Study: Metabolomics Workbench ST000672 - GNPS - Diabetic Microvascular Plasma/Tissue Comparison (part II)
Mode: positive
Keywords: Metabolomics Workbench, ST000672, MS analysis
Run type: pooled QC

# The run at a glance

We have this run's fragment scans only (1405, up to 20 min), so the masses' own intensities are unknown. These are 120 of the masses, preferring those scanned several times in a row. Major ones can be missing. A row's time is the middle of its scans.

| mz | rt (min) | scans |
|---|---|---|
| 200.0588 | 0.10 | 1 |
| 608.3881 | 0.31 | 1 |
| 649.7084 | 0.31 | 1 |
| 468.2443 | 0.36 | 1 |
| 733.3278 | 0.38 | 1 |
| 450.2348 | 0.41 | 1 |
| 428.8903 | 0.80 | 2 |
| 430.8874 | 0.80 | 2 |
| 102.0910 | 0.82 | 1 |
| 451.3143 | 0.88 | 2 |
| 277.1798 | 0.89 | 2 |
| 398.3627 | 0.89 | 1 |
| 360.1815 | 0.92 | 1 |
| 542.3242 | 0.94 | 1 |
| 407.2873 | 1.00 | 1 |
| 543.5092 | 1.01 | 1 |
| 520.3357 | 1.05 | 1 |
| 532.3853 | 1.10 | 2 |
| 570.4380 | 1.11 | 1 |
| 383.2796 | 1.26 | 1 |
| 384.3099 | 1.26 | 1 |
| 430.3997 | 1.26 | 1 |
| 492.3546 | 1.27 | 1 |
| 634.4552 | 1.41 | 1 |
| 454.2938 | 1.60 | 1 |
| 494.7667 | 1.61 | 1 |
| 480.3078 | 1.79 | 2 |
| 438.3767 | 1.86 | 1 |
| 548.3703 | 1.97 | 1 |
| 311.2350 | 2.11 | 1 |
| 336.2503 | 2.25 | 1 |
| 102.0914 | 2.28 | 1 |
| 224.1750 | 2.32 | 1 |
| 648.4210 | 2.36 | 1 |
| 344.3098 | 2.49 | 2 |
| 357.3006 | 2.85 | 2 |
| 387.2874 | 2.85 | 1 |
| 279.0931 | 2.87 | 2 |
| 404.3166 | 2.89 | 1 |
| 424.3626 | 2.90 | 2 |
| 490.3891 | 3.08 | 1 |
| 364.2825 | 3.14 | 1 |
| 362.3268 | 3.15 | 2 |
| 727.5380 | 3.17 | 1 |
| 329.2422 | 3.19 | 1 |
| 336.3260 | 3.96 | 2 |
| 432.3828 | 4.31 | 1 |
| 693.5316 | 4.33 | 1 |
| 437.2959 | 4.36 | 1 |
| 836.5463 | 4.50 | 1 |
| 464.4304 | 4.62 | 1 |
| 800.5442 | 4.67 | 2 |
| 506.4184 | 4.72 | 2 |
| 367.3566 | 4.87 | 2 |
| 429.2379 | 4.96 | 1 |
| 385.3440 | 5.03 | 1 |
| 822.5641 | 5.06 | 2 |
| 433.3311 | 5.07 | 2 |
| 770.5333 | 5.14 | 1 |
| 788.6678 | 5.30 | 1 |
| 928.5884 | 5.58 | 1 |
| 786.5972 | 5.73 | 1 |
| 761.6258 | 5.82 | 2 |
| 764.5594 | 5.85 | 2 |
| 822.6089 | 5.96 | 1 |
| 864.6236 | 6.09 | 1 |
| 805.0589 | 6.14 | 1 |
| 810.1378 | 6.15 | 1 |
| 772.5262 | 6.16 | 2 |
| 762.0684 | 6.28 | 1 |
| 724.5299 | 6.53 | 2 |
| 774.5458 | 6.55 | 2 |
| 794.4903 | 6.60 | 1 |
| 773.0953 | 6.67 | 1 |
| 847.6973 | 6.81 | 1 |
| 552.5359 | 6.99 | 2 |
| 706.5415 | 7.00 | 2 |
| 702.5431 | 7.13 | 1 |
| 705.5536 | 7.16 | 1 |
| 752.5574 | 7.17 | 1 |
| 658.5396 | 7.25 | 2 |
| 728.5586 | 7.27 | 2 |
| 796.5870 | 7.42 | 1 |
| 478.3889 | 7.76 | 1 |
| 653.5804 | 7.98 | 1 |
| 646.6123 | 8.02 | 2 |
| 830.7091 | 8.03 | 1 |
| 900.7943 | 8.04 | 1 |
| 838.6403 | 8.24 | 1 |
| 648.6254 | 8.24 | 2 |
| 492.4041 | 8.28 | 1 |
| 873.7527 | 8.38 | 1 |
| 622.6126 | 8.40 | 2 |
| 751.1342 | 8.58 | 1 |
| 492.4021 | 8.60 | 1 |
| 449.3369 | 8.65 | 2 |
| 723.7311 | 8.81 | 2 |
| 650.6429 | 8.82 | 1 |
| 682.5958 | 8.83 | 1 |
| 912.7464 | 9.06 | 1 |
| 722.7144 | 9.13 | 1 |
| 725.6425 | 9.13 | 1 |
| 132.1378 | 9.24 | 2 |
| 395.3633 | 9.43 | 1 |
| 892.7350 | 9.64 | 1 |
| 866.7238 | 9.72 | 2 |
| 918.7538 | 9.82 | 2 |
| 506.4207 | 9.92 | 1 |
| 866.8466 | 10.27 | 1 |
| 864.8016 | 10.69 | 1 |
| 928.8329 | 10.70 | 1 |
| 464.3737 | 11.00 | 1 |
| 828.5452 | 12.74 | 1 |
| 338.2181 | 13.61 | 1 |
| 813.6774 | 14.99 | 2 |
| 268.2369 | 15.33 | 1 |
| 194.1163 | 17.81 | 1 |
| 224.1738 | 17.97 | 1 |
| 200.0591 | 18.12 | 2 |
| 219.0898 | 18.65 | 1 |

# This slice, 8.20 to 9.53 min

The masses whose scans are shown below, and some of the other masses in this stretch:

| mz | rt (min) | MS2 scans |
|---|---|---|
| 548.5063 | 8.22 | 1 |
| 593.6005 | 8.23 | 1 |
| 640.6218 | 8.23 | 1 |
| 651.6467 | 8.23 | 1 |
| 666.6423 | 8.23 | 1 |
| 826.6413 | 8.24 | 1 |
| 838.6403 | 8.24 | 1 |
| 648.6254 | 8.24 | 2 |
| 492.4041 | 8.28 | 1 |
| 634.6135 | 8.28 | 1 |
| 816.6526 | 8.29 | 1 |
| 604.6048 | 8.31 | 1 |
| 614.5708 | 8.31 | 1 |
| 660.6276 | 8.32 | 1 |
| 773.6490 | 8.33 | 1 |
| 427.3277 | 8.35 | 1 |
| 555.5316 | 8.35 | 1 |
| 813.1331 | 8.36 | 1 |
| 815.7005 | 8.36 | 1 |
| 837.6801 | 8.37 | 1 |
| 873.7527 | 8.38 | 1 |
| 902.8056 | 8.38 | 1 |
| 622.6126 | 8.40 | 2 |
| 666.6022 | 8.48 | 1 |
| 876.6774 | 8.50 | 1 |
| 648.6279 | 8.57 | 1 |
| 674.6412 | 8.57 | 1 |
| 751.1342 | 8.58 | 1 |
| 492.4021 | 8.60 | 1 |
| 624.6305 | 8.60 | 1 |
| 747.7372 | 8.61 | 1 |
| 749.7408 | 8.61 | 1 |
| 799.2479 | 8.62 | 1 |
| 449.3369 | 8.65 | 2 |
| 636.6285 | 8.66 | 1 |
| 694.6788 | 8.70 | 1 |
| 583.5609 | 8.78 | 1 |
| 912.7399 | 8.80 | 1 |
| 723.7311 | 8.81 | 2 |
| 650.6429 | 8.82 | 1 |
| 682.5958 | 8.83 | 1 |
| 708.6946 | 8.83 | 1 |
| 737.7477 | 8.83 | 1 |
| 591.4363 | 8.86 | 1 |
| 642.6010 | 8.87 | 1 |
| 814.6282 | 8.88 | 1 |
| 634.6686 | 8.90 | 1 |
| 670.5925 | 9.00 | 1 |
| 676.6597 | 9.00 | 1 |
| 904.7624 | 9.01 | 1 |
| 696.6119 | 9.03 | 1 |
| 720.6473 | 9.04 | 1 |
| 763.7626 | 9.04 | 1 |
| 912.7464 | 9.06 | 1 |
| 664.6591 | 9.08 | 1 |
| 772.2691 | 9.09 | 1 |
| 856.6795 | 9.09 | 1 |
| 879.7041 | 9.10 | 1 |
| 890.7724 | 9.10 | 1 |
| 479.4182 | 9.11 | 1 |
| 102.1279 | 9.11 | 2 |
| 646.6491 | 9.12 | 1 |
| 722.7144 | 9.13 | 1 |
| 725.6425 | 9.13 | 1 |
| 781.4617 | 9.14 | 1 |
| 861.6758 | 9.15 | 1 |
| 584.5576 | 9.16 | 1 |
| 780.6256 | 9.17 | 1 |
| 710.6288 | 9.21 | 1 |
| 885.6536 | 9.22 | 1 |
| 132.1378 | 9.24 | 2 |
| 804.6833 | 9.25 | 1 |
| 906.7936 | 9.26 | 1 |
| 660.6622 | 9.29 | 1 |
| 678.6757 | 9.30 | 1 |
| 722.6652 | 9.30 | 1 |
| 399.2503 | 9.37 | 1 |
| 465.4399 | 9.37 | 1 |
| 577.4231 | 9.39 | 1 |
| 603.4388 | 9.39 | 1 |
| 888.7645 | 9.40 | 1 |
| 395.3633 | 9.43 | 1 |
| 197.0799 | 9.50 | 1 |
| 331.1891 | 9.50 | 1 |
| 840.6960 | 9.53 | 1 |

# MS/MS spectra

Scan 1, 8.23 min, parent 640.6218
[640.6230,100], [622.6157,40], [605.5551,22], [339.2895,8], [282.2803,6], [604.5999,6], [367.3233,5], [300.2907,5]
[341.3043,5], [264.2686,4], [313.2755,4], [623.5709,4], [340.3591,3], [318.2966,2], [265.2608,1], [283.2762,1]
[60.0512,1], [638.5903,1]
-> Tentatively the lipid Cer 40:0;O3 (C40H81NO4, [M+H]+). Confidence 0.66.
Annotated peaks: 264.2686 = C18H34N+; 282.2803 = C18H36NO+; 300.2907 = C18H38NO2+; 313.2755 = C19H37O3+; 339.2895 = C21H39O3+; 340.3591 = C22H46NO+; 341.3043 = C21H41O3+; 604.5999 = C40H78NO2+ (2 H2O lost); 622.6157 = C40H80NO3+ (H2O lost); 640.6230 = C40H82NO4+ (precursor)

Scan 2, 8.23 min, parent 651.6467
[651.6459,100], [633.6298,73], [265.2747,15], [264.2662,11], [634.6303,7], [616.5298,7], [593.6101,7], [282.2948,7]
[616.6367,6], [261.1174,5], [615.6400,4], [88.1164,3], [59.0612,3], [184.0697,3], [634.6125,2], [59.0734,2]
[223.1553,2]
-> Best ion formula, uncertain: C42H84NO3+. The selected precursor is its M+1 isotope peak.

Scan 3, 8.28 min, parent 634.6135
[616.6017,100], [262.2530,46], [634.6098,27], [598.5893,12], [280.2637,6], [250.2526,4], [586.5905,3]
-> C41H80NO3+; most likely C41H79NO3 as [M+H]+. No structure assigned. Confidence 0.99.
Annotated peaks: 250.2526 = C17H32N+; 262.2530 = C18H32N+; 280.2637 = C18H34NO+; 598.5893 = C41H76NO+ (2 H2O lost); 616.6017 = C41H78NO2+ (H2O lost); 634.6098 = C41H80NO3+ (precursor)

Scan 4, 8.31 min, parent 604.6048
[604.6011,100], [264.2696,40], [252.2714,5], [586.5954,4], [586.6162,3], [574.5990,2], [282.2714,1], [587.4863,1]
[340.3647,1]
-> Appears at about the same time as scan 1, and together they fit one molecule, C40H81NO4, as [M+H]+ there and [M+H-2H2O]+ here. The ion is then C40H78NO2+.
Annotated peaks: 264.2696 = C18H34N+; 586.5954 = C40H76NO+ (H2O lost); 604.6011 = C40H78NO2+ (precursor)

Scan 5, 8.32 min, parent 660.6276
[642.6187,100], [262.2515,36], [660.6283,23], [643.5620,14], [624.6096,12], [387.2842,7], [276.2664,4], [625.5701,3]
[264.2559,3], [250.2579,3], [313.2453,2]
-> Losses from the precursor: H2O to 642.6187. Formula candidates: C43H82NO3+, score 0.94. Top candidate: [M+H]+ of C43H81NO3. If C43H82NO3+: peaks explained: 642.6187 C43H80NO2+, 624.6096 C43H78NO+, 262.2515 C18H32N+. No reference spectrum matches.

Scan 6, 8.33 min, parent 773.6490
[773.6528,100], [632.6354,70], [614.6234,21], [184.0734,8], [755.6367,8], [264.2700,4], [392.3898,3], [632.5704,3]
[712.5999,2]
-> Ion formula C44H90N2O6P+; adduct and structure open. Confidence 1.00. Likely class: Organic phosphoric acids and derivatives.
Annotated peaks: 184.0734 = C5H15NO4P+; 264.2700 = C18H34N+; 614.6234 = C42H80NO+; 632.6354 = C42H82NO2+; 773.6528 = C44H90N2O6P+ (precursor)

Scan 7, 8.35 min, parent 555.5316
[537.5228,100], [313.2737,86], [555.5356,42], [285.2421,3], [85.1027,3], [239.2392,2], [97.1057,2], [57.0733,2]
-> Ion formula C35H71O4+; adduct and structure open. Confidence 1.00. Likely class: Glycerolipids.
Annotated peaks: 313.2737 = C19H37O3+; 537.5228 = C35H69O3+ (H2O lost); 555.5356 = C35H71O4+ (precursor)

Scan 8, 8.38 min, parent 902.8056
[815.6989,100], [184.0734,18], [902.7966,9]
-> Best ion formula, uncertain: C52H109N3O6P+. This scan alone may not settle the call. Confidence 0.70.
Annotated peaks: 184.0734 = C5H15NO4P+; 815.6989 = C47H96N2O6P+ (C5H13N lost); 902.7966 = C52H109N3O6P+ (precursor)

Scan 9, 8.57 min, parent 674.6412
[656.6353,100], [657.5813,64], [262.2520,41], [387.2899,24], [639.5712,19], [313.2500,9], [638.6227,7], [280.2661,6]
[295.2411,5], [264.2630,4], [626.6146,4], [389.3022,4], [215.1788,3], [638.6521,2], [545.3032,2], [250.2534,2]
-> Tentatively the lipid Cer 44:3;O2 (C44H83NO3, [M+H]+). Confidence 0.61.
Annotated peaks: 262.2520 = C18H32N+; 295.2411 = C22H31+; 638.6227 = C44H80NO+ (2 H2O lost); 656.6353 = C44H82NO2+ (H2O lost)

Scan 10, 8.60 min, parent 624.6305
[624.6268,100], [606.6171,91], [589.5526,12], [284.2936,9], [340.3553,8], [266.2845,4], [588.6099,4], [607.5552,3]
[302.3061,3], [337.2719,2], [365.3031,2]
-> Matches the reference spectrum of Cer 40:0;O2: C40H81NO3, ion [M+H]+. (ceramide).
Annotated peaks: 266.2845 = C18H36N+; 284.2936 = C18H38NO+; 302.3061 = C18H40NO2+; 588.6099 = C40H78NO+ (2 H2O lost); 606.6171 = C40H80NO2+ (H2O lost); 624.6268 = C40H82NO3+ (precursor)

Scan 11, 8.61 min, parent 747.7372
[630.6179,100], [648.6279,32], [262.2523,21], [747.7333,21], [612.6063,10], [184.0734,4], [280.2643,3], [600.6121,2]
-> Formula candidates: C48H95N2O3+, score 0.15. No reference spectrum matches.

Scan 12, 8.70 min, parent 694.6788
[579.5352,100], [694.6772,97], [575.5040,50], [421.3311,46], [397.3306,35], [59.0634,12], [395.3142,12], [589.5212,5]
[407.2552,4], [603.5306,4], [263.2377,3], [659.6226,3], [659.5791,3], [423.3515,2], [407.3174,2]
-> Reads as inorganic or metal-containing ion. This scan alone may not settle the call. Confidence 0.78.

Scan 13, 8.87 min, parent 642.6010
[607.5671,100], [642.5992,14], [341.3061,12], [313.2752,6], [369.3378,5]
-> Best ion formula, uncertain: C39H80NO5+.
Annotated peaks: 313.2752 = C19H37O3+; 341.3061 = C21H41O3+; 369.3378 = C23H45O3+; 607.5671 = C39H75O4+ (H2O + NH3 lost); 642.5992 = C39H80NO5+ (precursor)

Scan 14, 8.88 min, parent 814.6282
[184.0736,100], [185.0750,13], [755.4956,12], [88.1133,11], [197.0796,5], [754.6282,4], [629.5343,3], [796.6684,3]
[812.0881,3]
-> Level 3: PC 38:2 | C46H88NO8P | [M+H]+.
Annotated peaks: 184.0736 = C5H15NO4P+

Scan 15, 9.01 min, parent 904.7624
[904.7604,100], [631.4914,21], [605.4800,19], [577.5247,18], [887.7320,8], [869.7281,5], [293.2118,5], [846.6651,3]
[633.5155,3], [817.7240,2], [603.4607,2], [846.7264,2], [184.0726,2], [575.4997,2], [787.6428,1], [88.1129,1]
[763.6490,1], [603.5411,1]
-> Ion formula C55H102NO8+; adduct and structure open. Confidence 0.99. Likely class: Glycerolipids.
Annotated peaks: 293.2118 = C18H29O3+; 603.4607 = C37H63O6+; 605.4800 = C37H65O6+; 631.4914 = C39H67O6+; 763.6490 = C47H87O7+; 787.6428 = C49H87O7+; 817.7240 = C52H97O6+ (C3H5NO2 lost); 869.7281 = C55H97O7+ (H2O + NH3 lost); 887.7320 = C55H99O8+ (NH3 lost); 904.7604 = C55H102NO8+ (precursor)

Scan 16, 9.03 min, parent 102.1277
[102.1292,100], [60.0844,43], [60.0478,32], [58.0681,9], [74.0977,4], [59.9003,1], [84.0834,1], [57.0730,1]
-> Best ion formula, uncertain: C6H16N+.

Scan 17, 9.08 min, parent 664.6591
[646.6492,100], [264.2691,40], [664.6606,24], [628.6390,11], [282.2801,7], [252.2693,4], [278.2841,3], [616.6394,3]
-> [M+H]+ of Cer 18:1;O2/25:0, C43H85NO3 (rule-based lipid annotation).
Annotated peaks: 264.2691 = C18H34N+; 282.2801 = C18H36NO+; 628.6390 = C43H82NO+ (2 H2O lost); 646.6492 = C43H84NO2+ (H2O lost); 664.6606 = C43H86NO3+ (precursor)

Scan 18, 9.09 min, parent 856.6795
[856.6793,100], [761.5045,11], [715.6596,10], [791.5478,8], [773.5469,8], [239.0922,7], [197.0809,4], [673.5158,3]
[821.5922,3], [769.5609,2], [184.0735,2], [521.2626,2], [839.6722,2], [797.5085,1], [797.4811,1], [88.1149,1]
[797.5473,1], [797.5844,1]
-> Best ion formula, uncertain: C49H95NO8P+.

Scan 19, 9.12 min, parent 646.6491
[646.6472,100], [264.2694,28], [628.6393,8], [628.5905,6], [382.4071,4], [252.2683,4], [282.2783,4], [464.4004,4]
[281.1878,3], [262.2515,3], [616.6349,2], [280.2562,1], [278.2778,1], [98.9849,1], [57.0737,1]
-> Elutes with scan 17, and the two masses fit one molecule, C43H85NO3, as [M+H]+ there and [M+H-H2O]+ here. So this ion is probably C43H84NO2+.
Annotated peaks: 252.2683 = C17H34N+; 262.2515 = C18H32N+; 264.2694 = C18H34N+; 282.2783 = C18H36NO+; 628.6393 = C43H82NO+ (H2O lost); 646.6472 = C43H84NO2+ (precursor)

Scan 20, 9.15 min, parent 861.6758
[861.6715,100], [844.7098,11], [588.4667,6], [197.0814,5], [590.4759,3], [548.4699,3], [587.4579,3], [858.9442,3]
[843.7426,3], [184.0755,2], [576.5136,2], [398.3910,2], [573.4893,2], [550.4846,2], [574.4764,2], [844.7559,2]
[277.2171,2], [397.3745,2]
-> Best ion formula, uncertain: C55H90NO6+. The selected precursor is its M+1 isotope peak. Confidence 0.57.

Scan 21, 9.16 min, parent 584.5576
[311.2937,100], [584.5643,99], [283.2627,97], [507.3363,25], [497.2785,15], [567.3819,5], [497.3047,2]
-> Best ion formula, uncertain: C36H74NO4+. This scan alone may not settle the call. Confidence 0.79.
Annotated peaks: 283.2627 = C18H35O2+; 311.2937 = C20H39O2+; 584.5643 = C36H74NO4+ (precursor)

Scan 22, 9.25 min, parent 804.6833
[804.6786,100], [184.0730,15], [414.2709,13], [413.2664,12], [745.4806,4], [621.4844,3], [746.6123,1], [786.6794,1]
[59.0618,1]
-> [M+H]+ of PC O-38:0, C46H94NO7P (rule-based lipid annotation).
Annotated peaks: 184.0730 = C5H15NO4P+; 413.2664 = C19H42O7P+; 621.4844 = C34H70O7P+; 804.6786 = C46H95NO7P+ (precursor)

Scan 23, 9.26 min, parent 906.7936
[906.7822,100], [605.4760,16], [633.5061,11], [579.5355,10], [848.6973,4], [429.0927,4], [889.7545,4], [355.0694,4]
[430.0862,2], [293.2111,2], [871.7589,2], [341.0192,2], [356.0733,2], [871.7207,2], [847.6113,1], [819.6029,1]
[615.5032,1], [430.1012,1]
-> Losses from the precursor: H2O + NH3 to 871.7589. Formula: undetermined. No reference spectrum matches.

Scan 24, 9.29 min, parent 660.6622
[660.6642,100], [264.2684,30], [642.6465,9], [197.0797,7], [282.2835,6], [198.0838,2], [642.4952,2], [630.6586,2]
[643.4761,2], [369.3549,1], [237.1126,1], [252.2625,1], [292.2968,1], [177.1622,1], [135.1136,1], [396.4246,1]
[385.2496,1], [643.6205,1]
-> Ion formula C44H86NO2+; adduct and structure open. Confidence 0.92. Likely class: Sphingolipids.
Annotated peaks: 264.2684 = C18H34N+; 630.6586 = C43H84NO+ (CH2O lost); 660.6642 = C44H86NO2+ (precursor)

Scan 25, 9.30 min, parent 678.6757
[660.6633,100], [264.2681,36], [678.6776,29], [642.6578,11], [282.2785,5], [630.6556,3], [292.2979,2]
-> Cer 18:1;O2/26:0, C44H87NO3, [M+H]+; ceramide by its class-specific fragments.
Annotated peaks: 264.2681 = C18H34N+; 282.2785 = C18H36NO+; 642.6578 = C44H84NO+ (2 H2O lost); 660.6633 = C44H86NO2+ (H2O lost); 678.6776 = C44H88NO3+ (precursor)

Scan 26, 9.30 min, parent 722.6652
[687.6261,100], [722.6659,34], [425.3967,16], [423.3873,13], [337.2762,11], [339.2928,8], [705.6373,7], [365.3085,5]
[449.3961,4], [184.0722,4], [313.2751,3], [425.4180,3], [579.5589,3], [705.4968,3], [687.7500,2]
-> C45H88NO5+; most likely C45H84O5 as [M+NH4]+. No structure assigned. Confidence 0.98. Likely class: Glycerolipids.
Annotated peaks: 337.2762 = C24H35N+•; 425.3967 = C27H53O3+; 687.6261 = C45H83O4+ (H2O + NH3 lost); 705.6373 = C45H85O5+ (NH3 lost); 722.6659 = C45H88NO5+ (precursor)

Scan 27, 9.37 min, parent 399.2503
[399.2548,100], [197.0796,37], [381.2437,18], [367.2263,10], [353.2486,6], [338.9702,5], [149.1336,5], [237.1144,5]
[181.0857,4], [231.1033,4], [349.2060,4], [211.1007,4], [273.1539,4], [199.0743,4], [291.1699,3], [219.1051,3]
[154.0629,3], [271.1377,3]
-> Formula: undetermined. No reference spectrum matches.

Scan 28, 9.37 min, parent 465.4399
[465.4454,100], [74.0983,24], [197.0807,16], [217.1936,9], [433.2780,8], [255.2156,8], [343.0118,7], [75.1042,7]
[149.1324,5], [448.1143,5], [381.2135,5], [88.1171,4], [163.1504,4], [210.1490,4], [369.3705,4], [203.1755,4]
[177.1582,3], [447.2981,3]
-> Small ions: 149.1324 C11H17+. Formula: undetermined. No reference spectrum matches.

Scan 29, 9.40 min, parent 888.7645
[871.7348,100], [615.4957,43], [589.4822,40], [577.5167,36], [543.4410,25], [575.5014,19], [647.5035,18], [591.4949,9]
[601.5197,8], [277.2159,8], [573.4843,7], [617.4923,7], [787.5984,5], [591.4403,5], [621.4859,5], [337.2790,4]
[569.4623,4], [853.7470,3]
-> C55H102NO7+; most likely C55H98O7 as [M+NH4]+. No structure assigned. Confidence 0.96. Likely class: Glycerolipids.
Annotated peaks: 277.2159 = C18H29O2+; 543.4410 = C35H59O4+; 575.5014 = C37H67O4+; 577.5167 = C37H69O4+; 589.4822 = C37H65O5+; 601.5197 = C39H69O4+; 615.4957 = C39H67O5+; 871.7348 = C55H99O7+ (NH3 lost)

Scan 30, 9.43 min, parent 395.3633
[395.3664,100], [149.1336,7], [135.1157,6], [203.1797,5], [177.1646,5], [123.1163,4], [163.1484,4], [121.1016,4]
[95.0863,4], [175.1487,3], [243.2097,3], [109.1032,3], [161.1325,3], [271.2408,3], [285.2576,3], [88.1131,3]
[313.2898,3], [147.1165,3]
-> Small ions: 163.1484 C12H19+, 161.1325 C12H17+, 147.1165 C11H15+, 123.1163 C9H15+, 121.1016 C9H13+, 95.0863 C7H11+. Formula: undetermined. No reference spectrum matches.

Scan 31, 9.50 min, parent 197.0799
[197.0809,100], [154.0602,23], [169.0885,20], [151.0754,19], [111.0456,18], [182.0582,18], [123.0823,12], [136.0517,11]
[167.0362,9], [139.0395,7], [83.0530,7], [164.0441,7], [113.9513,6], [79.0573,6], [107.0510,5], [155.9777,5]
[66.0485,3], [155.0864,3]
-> Ion formula C10H13O4+; adduct and structure open. This scan alone may not settle the call.

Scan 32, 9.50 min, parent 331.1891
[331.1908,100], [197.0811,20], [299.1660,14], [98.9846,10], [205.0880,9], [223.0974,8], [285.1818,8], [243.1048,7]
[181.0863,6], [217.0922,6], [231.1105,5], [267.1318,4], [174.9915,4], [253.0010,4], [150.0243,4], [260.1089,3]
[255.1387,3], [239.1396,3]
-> Best ion formula, uncertain: C20H27O4+. This scan alone may not settle the call.

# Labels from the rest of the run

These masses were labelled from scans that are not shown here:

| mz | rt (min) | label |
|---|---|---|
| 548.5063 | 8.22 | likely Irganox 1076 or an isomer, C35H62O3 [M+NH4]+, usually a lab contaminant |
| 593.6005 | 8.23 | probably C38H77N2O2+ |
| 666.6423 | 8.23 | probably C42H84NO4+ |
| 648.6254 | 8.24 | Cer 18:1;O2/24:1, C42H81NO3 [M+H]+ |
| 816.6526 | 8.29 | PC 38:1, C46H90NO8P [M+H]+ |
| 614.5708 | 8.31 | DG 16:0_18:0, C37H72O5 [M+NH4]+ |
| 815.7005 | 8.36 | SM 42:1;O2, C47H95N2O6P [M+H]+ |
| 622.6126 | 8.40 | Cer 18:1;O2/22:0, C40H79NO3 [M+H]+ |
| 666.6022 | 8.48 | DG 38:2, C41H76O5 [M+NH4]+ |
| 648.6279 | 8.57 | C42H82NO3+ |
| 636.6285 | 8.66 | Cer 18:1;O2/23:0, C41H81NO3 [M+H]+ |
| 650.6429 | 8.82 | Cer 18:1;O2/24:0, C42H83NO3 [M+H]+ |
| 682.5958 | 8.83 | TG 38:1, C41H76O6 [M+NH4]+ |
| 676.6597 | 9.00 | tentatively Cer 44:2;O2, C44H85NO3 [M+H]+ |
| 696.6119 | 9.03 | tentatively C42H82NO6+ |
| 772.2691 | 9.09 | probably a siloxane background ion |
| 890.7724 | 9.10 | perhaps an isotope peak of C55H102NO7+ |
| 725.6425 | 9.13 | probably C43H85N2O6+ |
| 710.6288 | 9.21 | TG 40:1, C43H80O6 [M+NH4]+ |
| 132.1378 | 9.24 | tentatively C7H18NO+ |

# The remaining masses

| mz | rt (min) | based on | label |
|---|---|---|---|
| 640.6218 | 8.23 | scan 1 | tentatively Cer 40:0;O3, C40H81NO4 [M+H]+ |
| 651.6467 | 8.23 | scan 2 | perhaps an isotope peak of C42H84NO3+ |
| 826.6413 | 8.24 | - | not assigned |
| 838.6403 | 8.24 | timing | probably [M+Na]+ of the molecule that gives 816.6526 (PC 38:1) |
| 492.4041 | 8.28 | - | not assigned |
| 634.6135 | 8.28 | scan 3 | probably C41H79NO3 [M+H]+ |
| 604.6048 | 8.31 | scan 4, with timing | probably [M+H-2H2O]+ of the molecule that gives 640.6218 (tentatively Cer 40:0;O3) |
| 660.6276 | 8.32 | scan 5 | not assigned |
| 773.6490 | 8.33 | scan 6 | C44H90N2O6P+ |
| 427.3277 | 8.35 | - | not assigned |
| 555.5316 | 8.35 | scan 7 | C35H71O4+ |
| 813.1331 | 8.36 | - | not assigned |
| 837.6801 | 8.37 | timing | probably [M+Na]+ of the molecule that gives 815.7005 (SM 42:1;O2) |
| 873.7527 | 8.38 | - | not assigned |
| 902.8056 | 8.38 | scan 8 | tentatively C52H109N3O6P+ |
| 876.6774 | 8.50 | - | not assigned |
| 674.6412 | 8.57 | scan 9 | tentatively Cer 44:3;O2, C44H83NO3 [M+H]+ |
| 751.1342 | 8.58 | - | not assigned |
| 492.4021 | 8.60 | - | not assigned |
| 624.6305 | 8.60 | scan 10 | putatively Cer 40:0;O2, C40H81NO3 [M+H]+ |
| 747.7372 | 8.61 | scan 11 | not assigned |
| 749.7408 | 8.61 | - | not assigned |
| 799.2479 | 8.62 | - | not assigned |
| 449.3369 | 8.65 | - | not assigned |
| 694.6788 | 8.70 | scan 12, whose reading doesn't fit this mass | not assigned |
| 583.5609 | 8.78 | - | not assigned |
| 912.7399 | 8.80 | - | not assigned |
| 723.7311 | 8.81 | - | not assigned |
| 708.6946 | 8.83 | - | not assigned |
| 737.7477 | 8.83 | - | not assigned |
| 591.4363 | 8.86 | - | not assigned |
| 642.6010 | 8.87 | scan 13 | tentatively C39H80NO5+ |
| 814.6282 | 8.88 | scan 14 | PC 38:2, C46H88NO8P [M+H]+ |
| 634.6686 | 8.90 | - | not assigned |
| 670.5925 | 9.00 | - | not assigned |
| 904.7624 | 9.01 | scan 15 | C55H102NO8+ |
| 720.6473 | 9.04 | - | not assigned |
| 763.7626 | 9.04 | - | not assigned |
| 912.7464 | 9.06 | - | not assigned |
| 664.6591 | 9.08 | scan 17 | Cer 18:1;O2/25:0, C43H85NO3 [M+H]+ |
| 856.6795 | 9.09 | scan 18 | tentatively C49H95NO8P+ |
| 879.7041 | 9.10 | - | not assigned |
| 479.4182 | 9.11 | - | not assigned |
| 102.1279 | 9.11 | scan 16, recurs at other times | tentatively C6H16N+ (perhaps background, or a peak's tail) |
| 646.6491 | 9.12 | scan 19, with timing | probably [M+H-H2O]+ of the molecule that gives 664.6591 (Cer 18:1;O2/25:0) |
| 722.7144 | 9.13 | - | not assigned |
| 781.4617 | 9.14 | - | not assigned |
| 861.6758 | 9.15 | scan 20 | perhaps an isotope peak of C55H90NO6+ |
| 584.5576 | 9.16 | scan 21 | tentatively C36H74NO4+ |
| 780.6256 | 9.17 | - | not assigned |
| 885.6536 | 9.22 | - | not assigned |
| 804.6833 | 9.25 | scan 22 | PC O-38:0, C46H94NO7P [M+H]+ |
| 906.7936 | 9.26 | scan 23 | not assigned |
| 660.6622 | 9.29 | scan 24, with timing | probably [M+H-H2O]+ of the molecule that gives 678.6757 (Cer 18:1;O2/26:0) |
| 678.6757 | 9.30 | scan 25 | Cer 18:1;O2/26:0, C44H87NO3 [M+H]+ |
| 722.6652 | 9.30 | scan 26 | probably C45H84O5 [M+NH4]+ |
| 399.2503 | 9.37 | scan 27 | not assigned |
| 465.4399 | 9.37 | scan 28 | not assigned |
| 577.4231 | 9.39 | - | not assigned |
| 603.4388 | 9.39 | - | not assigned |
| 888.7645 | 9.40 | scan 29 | probably C55H98O7 [M+NH4]+ |
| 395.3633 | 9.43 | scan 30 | not assigned |
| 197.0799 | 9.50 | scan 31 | probably C10H13O4+ |
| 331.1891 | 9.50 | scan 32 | tentatively C20H27O4+ |
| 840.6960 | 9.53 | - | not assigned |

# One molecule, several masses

- At 8.23 min, 2 masses probably come from one molecule, tentatively Cer 40:0;O3 (C40H81NO4): 640.6218 [M+H]+ and 604.6048 [M+H-2H2O]+.
- At 8.29 min, 2 masses probably come from one molecule, PC 38:1 (C46H90NO8P): 816.6526 [M+H]+ and 838.6403 [M+Na]+.
- At 8.36 min, 2 masses probably come from one molecule, SM 42:1;O2 (C47H95N2O6P): 815.7005 [M+H]+ and 837.6801 [M+Na]+.
- At 9.08 min, 2 masses probably come from one molecule, Cer 18:1;O2/25:0 (C43H85NO3): 664.6591 [M+H]+ and 646.6491 [M+H-H2O]+.
- At 9.30 min, 2 masses probably come from one molecule, Cer 18:1;O2/26:0 (C44H87NO3): 678.6757 [M+H]+ and 660.6622 [M+H-H2O]+.